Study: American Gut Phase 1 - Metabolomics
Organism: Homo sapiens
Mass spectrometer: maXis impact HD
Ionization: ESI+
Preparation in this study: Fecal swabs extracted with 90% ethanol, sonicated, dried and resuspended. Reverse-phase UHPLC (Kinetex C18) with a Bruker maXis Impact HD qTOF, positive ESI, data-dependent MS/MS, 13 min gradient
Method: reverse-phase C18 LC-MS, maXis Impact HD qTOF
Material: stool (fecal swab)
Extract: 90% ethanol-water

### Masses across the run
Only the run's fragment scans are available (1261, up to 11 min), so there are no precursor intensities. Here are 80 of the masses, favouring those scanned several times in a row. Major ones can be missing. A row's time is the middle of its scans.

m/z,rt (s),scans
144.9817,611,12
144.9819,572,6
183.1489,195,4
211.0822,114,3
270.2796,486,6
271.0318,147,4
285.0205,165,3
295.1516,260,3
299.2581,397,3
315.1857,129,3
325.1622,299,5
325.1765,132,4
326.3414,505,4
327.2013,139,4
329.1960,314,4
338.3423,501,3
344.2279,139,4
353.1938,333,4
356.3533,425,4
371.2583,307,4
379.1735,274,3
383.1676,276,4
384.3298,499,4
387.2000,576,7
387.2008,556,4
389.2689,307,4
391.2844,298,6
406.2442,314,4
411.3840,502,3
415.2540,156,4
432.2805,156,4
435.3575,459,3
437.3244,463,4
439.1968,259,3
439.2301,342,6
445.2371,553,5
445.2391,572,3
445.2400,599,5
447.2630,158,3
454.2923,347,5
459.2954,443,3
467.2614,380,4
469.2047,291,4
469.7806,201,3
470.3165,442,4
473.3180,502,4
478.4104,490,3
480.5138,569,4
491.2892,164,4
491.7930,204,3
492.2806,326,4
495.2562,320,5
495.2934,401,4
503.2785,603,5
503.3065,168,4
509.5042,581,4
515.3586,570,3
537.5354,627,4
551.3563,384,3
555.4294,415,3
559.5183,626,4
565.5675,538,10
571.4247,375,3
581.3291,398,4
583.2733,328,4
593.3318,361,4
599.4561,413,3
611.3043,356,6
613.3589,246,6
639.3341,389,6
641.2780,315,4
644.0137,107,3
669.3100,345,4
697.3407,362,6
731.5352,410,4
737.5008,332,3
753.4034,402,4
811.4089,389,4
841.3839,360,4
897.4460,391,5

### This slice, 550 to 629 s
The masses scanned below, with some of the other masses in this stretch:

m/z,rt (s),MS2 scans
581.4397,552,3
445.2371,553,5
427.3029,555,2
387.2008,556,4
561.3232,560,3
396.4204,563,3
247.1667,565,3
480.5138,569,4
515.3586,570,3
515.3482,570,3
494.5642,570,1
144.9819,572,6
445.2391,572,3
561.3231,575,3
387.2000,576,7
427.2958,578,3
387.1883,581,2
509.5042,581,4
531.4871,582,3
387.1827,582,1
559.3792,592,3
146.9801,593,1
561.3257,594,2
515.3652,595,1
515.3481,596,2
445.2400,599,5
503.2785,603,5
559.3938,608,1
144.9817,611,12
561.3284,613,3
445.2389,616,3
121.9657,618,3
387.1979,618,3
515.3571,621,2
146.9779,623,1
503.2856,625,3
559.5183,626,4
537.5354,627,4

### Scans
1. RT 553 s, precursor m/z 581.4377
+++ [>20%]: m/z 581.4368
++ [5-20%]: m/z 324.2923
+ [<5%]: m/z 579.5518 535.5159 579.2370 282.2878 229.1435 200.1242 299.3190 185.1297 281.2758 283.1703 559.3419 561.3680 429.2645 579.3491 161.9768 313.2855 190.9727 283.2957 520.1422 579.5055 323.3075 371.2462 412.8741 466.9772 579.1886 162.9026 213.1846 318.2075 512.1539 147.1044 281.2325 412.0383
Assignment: Ion formula probably C32H62NaO7+. This ion alone may not settle the call.

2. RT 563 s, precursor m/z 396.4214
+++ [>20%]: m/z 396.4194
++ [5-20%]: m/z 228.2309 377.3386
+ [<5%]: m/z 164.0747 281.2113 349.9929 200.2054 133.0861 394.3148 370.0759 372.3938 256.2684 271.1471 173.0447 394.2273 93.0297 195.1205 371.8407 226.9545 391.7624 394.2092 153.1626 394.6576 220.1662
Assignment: Ion formula probably C26H54NO+. This scan alone may not settle the call.

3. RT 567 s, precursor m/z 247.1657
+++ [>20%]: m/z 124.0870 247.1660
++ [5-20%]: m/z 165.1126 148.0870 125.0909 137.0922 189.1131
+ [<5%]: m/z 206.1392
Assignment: Ion formula probably C12H19N6+.
Assigned peaks: 124.0870 C6H10N3+ | 148.0870 C8H10N3+ | 165.1126 C8H13N4+ | 189.1131 C10H13N4+ | 247.1660 precursor

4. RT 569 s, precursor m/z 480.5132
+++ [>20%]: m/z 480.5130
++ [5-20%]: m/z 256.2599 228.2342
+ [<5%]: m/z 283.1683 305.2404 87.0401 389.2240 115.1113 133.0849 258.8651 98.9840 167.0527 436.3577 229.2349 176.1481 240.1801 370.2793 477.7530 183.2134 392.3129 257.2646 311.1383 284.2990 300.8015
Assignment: Ion formula probably C32H66NO+. This scan alone may not settle the call.

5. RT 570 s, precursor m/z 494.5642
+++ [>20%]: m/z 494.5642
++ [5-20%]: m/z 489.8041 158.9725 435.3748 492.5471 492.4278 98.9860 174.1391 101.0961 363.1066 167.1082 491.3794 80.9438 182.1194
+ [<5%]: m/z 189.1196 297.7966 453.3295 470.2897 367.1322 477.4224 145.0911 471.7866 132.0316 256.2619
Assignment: Ion formula probably C34H72N+. This scan alone may not settle the call.

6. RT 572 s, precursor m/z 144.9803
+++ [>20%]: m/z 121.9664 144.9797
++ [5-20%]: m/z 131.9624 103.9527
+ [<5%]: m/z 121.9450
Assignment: Likely inorganic or metal-containing ion.

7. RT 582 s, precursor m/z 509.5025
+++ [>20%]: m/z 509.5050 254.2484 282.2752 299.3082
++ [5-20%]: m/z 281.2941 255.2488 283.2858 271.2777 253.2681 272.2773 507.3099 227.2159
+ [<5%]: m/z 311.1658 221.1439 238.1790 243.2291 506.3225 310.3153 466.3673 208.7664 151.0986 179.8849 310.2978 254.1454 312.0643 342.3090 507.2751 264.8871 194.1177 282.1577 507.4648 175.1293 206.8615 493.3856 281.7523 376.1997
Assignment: Ion formula probably C32H65N2O2+. This scan alone may not settle the call.

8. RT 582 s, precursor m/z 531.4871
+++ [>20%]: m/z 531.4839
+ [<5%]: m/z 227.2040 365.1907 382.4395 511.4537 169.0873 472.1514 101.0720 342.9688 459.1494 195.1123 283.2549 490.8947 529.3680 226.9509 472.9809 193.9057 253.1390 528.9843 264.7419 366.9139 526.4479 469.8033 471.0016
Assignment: Ion formula probably C32H64N2NaO2+. This ion alone may not settle the call.

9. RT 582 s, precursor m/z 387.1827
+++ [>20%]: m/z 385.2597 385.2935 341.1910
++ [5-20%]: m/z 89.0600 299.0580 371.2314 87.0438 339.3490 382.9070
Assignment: By mass alone: 89.0600 C4H9O2+, 87.0438 C4H7O2+. Commonly read as 89.0600 (polyethylene glycol unit), though other structures fit.

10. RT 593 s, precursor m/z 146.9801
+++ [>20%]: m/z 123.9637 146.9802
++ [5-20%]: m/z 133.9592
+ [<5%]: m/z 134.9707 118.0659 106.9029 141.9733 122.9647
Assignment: Likely inorganic or metal-containing ion.

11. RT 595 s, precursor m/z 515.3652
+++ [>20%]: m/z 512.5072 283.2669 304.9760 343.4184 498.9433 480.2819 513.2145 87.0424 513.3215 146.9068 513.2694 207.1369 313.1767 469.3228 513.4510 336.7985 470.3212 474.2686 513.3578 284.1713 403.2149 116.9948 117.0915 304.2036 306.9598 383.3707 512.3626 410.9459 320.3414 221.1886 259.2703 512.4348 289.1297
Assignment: Mass differences fit C2H6O to 469.3228. By mass alone: 117.0915 C6H13O2+.

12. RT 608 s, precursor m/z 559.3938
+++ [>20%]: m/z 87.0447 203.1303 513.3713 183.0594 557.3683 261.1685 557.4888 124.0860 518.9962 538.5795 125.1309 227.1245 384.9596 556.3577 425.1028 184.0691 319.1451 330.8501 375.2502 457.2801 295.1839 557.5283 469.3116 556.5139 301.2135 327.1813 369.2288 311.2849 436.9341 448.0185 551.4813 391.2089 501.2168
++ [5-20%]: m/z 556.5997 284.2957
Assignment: By mass alone: 124.0860 C6H10N3+, 87.0447 C4H7O2+.

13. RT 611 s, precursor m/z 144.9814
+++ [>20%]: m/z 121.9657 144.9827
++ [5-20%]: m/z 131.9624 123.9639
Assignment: Likely inorganic or metal-containing ion.

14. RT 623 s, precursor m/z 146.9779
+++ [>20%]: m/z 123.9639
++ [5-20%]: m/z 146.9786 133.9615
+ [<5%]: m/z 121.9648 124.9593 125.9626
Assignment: Likely inorganic or metal-containing ion.

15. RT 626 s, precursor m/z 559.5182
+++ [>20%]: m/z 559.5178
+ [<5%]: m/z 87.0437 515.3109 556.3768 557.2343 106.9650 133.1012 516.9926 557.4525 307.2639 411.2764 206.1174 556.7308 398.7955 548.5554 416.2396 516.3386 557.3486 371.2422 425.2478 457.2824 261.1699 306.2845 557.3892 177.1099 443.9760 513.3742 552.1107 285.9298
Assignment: Ion formula C34H68N2NaO2+; adduct and structure open. This ion alone may not settle the call.

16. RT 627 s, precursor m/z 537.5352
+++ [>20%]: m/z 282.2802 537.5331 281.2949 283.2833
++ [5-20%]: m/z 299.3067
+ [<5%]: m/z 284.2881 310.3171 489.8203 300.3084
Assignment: [M+H]+ of C34H68N2O2; a weak lead is N-[2-(hexadecanoylamino)ethyl]hexadecanamide, CCCCCCCCCCCCCCCC(=O)NCCNC(=O)CCCCCCCCCCCCCCC or something close to it. Class: Fatty Acyls.
Assigned peaks: 281.2949 C18H37N2+ | 282.2802 C18H36NO+ | 299.3067 C18H39N2O+ | 537.5331 precursor

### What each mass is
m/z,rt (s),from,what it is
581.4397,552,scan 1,tentatively C32H62NaO7+
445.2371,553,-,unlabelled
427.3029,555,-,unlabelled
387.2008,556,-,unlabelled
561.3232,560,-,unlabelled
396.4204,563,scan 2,tentatively C26H54NO+
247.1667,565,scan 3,tentatively C12H19N6+
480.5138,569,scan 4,tentatively C32H66NO+
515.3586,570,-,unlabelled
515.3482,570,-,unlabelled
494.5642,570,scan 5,tentatively C34H72N+
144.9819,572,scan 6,probably an inorganic or metal-containing ion
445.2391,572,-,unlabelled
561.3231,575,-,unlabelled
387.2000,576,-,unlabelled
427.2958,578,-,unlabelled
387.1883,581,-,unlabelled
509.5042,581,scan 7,tentatively C32H65N2O2+
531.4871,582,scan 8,tentatively C32H64N2NaO2+
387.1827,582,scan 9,unlabelled
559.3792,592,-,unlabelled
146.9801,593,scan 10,probably an inorganic or metal-containing ion
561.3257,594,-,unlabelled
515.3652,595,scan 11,unlabelled
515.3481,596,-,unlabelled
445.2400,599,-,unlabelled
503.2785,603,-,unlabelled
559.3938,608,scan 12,unlabelled
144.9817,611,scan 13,probably an inorganic or metal-containing ion
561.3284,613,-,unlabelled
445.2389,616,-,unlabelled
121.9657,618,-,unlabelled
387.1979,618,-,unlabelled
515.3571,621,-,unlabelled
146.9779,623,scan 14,probably an inorganic or metal-containing ion
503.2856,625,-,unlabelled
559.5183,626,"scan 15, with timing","probably [M+Na]+ of the molecule that gives 537.5354 (tentatively N-[2-(hexadecanoylamino)ethyl]hexadecanamide or an isomer), usually a lab contaminant"
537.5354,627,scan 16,"tentatively N-[2-(hexadecanoylamino)ethyl]hexadecanamide or an isomer, C34H68N2O2 [M+H]+, usually a lab contaminant"

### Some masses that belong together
- At 627 s, 2 masses probably come from one molecule, tentatively N-[2-(hexadecanoylamino)ethyl]hexadecanamide or an isomer (C34H68N2O2), usually a lab contaminant: 537.5354 [M+H]+ and 559.5183 [M+Na]+.